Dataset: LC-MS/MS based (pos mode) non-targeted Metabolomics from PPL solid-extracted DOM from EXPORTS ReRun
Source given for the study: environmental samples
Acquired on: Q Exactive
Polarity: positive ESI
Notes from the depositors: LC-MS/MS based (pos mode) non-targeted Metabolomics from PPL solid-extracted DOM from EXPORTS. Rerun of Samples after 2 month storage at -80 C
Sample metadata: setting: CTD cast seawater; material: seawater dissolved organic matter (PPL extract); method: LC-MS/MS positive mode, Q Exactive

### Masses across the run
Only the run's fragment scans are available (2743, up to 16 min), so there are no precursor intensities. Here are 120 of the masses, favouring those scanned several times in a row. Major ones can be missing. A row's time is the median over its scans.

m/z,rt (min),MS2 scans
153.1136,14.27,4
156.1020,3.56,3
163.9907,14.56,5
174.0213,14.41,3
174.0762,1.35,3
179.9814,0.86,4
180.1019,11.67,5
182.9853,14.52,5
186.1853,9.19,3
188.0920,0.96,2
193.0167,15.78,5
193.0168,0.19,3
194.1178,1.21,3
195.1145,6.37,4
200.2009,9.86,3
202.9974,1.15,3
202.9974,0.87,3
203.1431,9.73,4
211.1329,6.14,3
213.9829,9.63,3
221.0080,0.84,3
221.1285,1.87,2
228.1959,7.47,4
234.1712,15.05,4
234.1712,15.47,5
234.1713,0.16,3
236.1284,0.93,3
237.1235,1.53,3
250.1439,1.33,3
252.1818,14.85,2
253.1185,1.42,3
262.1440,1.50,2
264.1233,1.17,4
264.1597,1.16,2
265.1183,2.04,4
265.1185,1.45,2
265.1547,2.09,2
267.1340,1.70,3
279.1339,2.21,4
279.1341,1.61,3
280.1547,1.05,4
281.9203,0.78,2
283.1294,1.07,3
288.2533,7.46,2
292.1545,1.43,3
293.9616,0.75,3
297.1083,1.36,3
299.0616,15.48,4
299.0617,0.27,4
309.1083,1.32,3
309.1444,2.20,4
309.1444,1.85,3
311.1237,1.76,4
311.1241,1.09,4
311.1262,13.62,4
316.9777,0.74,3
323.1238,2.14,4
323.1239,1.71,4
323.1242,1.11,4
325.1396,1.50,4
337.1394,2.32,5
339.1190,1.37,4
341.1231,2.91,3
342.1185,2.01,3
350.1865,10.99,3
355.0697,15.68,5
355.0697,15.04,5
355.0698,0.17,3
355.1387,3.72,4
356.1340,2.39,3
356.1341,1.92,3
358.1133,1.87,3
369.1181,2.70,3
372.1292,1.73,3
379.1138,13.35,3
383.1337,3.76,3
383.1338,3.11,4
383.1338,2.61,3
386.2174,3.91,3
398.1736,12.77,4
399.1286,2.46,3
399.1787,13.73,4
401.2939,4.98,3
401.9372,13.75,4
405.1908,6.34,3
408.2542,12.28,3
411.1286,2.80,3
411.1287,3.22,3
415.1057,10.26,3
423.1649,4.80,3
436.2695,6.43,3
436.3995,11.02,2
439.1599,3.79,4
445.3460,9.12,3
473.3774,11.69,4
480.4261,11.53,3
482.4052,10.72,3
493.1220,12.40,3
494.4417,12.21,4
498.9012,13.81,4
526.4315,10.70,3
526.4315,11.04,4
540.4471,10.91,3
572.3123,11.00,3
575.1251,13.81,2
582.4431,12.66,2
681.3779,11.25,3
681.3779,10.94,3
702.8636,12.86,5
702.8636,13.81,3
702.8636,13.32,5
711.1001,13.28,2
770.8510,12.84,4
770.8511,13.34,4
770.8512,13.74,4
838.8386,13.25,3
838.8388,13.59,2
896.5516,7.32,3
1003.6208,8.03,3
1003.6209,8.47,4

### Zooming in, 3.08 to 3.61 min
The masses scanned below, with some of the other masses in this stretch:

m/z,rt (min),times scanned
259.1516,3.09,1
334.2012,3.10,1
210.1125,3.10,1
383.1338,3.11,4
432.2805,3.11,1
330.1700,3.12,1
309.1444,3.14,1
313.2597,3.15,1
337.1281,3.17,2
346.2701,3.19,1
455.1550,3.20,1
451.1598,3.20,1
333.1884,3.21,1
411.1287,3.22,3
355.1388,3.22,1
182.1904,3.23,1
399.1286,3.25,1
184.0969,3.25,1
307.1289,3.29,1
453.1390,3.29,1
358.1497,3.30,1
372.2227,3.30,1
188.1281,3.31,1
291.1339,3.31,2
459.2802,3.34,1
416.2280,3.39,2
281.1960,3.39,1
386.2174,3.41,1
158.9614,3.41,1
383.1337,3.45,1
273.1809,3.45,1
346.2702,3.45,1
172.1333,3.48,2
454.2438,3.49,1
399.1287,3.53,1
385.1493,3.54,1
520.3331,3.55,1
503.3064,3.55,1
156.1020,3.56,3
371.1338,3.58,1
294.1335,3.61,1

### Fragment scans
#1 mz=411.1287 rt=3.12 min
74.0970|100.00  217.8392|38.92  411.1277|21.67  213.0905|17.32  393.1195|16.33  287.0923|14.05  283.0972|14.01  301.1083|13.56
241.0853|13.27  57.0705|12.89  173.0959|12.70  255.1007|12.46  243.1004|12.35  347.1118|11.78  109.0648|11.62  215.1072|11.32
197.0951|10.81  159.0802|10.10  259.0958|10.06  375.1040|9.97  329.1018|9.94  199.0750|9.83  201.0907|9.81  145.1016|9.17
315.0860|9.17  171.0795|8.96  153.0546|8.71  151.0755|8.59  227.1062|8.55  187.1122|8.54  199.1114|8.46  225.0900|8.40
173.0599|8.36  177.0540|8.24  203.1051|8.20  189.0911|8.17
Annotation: Precursor loses H2O to 393.1195. Ion formula probably C19H23O10+.

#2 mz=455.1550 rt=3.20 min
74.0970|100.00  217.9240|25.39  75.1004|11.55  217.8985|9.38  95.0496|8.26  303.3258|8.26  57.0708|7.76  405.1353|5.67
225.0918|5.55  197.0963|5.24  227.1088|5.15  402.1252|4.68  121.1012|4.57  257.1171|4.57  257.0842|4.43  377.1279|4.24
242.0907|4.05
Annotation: Low-mass fragments fit 95.0496 C6H7O+, 74.0970 C4H12N+. No confident formula. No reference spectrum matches.

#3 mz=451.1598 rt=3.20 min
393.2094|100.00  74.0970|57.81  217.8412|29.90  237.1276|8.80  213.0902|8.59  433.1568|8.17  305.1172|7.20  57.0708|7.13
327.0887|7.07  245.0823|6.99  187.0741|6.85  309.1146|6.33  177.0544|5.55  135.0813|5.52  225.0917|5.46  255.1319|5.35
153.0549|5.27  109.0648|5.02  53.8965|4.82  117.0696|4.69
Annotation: Low-mass fragments fit 153.0549 C8H9O3+, 109.0648 C7H9O+, 74.0970 C4H12N+. No confident formula. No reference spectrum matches.

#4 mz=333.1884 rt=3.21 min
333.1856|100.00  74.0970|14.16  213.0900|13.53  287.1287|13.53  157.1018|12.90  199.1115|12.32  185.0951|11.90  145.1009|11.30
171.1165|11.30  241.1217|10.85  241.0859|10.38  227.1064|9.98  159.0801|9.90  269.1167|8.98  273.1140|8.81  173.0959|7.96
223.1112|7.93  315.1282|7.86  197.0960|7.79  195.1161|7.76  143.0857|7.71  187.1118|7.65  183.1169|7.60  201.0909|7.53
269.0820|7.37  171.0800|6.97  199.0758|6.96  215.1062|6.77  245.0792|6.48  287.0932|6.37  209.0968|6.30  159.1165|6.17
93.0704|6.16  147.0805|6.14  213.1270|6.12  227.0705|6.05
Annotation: Probably not a sample metabolite as such: calcium adduct ion, CaC14H33N2O2S+.

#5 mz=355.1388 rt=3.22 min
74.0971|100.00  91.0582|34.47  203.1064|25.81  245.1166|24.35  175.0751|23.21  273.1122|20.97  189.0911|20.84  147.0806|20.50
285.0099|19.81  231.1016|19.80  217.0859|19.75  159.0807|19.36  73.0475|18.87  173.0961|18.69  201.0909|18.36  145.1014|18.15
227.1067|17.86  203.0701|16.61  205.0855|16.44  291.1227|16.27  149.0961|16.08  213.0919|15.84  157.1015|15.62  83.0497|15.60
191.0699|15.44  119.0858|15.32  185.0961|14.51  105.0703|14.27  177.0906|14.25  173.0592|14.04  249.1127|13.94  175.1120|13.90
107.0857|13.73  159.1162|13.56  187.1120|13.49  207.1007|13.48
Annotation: Precursor loses CH2O2 + H2O to 291.1227, C6H12O6 to 175.0751. C17H23O8+; most likely C17H22O8 as [M+H]+. No structure assigned.

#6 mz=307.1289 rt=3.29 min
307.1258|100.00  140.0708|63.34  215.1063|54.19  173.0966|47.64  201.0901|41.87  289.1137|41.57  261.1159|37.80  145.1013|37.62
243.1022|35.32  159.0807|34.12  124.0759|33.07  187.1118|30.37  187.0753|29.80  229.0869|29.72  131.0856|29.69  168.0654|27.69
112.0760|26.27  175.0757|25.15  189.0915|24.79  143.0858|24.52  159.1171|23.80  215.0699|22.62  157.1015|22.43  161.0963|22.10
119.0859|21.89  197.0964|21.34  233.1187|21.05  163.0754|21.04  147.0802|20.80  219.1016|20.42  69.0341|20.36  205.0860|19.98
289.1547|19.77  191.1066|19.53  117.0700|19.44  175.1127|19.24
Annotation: Low-mass fragments fit 145.1013 C11H13+, 140.0708 C7H10NO2+, 131.0856 C10H11+, 124.0759 C7H10NO+, 112.0760 C6H10NO+. No confident formula. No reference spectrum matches.

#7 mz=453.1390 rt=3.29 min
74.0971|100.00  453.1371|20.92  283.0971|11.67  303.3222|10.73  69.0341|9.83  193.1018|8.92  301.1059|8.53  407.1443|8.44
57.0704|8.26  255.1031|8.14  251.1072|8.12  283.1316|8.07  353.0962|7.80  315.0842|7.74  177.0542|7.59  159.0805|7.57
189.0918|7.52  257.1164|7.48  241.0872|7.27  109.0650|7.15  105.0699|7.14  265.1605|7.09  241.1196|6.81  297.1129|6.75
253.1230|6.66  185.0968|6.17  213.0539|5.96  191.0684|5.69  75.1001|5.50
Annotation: Low-mass fragments fit 159.0805 C11H11O+, 109.0650 C7H9O+, 74.0971 C4H12N+, 69.0341 C4H5O+, 57.0704 C4H9+. No confident formula. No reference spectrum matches.

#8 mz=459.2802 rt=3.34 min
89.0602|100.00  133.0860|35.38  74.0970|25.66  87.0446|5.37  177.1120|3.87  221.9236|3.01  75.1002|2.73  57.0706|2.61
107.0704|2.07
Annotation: Likely decaethylene glycol, OCCOCCOCCOCCOCCOCCOCCOCCOCCOCCO (C20H42O11, [M+H]+). Class: Organooxygen compounds.
Chance of each structure for C20H42O11 [M+H]+:
- decaethylene glycol, OCCOCCOCCOCCOCCOCCOCCOCCOCCOCCO (0.89)
- none of these (0.11)

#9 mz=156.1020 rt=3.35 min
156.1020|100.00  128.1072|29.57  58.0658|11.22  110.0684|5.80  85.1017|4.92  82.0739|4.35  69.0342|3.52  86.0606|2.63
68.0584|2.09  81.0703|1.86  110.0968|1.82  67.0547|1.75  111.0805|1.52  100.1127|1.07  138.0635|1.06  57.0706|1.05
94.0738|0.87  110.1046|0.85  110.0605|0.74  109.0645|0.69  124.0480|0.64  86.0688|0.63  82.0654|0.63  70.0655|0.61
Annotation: Precursor loses CO to 128.1072. C8H14NO2+; most likely C8H13NO2 as [M+H]+. No structure assigned.

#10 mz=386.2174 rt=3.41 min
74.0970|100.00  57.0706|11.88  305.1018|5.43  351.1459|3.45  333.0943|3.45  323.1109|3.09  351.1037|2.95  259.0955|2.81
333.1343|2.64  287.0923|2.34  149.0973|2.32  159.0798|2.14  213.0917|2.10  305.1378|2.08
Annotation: Ion formula probably C19H32NO7+. This scan alone may not settle the call.

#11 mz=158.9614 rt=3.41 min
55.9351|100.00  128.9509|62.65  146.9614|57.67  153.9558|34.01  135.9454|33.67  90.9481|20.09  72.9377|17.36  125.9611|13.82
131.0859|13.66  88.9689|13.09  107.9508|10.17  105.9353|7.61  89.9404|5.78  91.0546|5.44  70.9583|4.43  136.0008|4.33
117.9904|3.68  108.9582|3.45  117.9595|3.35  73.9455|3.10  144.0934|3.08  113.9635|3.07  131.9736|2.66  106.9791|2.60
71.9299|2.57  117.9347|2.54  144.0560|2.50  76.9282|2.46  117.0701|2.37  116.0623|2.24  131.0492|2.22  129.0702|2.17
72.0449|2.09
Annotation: Likely salt cluster ion.

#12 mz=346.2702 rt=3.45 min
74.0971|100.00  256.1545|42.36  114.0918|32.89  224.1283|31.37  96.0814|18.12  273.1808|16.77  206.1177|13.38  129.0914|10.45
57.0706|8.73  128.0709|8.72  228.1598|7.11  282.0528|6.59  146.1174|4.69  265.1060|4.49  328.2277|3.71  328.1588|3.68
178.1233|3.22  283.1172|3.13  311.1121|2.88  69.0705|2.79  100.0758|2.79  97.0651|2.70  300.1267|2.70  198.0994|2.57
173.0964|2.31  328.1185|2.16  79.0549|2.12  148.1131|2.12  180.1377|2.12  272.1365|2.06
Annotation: Ion formula probably C17H36N3O4+. This scan alone may not settle the call.

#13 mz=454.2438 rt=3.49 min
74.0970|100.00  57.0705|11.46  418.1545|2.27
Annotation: Low-mass fragments fit 74.0970 C4H12N+, 57.0705 C4H9+. Candidate ion formulas, none certain: C23H36NO8+ 0.73. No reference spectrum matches.

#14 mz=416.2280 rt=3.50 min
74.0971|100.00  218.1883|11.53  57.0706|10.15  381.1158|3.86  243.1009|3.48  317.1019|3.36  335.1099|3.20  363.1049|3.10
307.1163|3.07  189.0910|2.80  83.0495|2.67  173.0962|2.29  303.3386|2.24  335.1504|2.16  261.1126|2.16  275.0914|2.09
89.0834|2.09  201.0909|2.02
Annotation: Ion formula probably C20H34NO8+. This ion alone may not settle the call.

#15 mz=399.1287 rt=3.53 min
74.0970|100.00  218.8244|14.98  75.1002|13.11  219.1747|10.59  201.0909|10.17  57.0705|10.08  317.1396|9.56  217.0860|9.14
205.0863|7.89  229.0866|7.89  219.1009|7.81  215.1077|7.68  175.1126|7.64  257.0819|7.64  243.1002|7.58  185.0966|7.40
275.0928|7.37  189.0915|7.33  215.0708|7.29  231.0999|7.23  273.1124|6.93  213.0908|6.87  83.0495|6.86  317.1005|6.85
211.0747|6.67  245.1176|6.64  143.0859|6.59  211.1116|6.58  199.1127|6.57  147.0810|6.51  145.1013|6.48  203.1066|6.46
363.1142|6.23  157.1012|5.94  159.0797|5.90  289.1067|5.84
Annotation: The ion is C18H23O10+. This scan alone may not settle the call. Much of the strong signal is not assigned to this ion.

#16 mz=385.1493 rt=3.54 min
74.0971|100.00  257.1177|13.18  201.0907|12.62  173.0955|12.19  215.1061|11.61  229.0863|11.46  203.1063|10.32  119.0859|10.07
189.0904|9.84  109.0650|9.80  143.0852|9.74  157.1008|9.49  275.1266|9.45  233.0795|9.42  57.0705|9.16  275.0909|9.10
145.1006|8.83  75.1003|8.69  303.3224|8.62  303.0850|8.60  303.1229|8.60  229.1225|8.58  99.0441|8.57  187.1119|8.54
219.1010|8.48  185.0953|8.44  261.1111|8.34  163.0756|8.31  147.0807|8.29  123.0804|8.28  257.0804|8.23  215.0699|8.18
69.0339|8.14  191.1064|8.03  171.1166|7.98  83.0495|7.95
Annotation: The ion is C18H25O9+. This scan alone may not settle the call. Much of the strong signal is not assigned to this ion.

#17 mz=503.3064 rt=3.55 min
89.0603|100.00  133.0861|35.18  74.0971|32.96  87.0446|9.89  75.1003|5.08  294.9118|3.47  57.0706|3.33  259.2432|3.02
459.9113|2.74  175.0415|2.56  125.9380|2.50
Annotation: Likely undecaethylene glycol, OCCOCCOCCOCCOCCOCCOCCOCCOCCOCCOCCO (C22H46O12, [M+H]+). Class: Organooxygen compounds.
Chance of each structure for C22H46O12 [M+H]+:
- undecaethylene glycol, OCCOCCOCCOCCOCCOCCOCCOCCOCCOCCOCCO (0.83)
- none of these (0.17)

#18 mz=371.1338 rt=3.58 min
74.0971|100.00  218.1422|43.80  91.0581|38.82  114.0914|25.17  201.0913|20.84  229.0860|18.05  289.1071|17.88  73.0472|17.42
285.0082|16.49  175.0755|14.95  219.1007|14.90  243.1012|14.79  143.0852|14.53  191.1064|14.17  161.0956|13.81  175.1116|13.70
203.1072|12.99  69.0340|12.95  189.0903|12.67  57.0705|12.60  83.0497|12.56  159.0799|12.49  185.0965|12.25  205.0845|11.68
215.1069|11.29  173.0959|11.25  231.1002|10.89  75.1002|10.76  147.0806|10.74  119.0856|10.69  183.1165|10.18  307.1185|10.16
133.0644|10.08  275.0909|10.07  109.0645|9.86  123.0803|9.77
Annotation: Precursor loses CH2O2 + H2O to 307.1185. Ion formula probably C17H23O9+.

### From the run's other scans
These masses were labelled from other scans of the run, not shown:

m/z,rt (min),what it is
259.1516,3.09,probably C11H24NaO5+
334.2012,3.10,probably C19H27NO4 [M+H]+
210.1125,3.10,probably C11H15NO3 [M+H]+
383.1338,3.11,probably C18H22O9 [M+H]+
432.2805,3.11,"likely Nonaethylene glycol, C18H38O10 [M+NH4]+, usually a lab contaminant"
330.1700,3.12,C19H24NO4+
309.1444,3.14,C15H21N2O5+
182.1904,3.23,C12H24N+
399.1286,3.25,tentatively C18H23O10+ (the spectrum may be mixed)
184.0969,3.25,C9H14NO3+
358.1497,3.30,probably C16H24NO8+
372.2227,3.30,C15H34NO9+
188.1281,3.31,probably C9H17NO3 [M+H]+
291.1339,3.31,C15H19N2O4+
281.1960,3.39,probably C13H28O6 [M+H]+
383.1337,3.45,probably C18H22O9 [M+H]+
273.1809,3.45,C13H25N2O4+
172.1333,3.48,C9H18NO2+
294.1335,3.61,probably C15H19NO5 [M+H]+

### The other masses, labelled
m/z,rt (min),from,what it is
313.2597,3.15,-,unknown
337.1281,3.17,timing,probably [M+H-H2O]+ of the molecule that gives 355.1388 (C17H22O8)
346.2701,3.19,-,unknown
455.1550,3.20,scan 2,unknown
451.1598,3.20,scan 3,unknown
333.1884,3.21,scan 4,probably a calcium adduct ion
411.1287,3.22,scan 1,tentatively C19H23O10+
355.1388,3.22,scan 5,probably C17H22O8 [M+H]+
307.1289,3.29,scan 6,unknown
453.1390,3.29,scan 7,unknown
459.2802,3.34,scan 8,"likely decaethylene glycol, C20H42O11 [M+H]+, usually a lab contaminant"
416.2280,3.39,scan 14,tentatively C20H34NO8+
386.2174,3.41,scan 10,tentatively C19H32NO7+
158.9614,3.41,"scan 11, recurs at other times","probably a salt cluster ion (perhaps background, or a peak's tail)"
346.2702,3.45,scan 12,tentatively C17H36N3O4+
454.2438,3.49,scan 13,unknown
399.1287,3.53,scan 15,probably C18H23O10+ (the spectrum may be mixed)
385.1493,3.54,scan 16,probably C18H25O9+ (the spectrum may be mixed)
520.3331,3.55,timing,"probably [M+NH4]+ of the molecule that gives 503.3064 (likely undecaethylene glycol), usually a lab contaminant"
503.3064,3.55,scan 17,"likely undecaethylene glycol, C22H46O12 [M+H]+, usually a lab contaminant"
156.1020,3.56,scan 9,probably C8H13NO2 [M+H]+
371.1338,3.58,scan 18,tentatively C17H23O9+

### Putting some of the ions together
- At 3.22 min, 2 masses probably come from one molecule, C17H22O8: 355.1388 [M+H]+ and 337.1281 [M+H-H2O]+.
- At 3.55 min, 2 masses probably come from one molecule, likely undecaethylene glycol (C22H46O12), usually a lab contaminant: 503.3064 [M+H]+ and 520.3331 [M+NH4]+.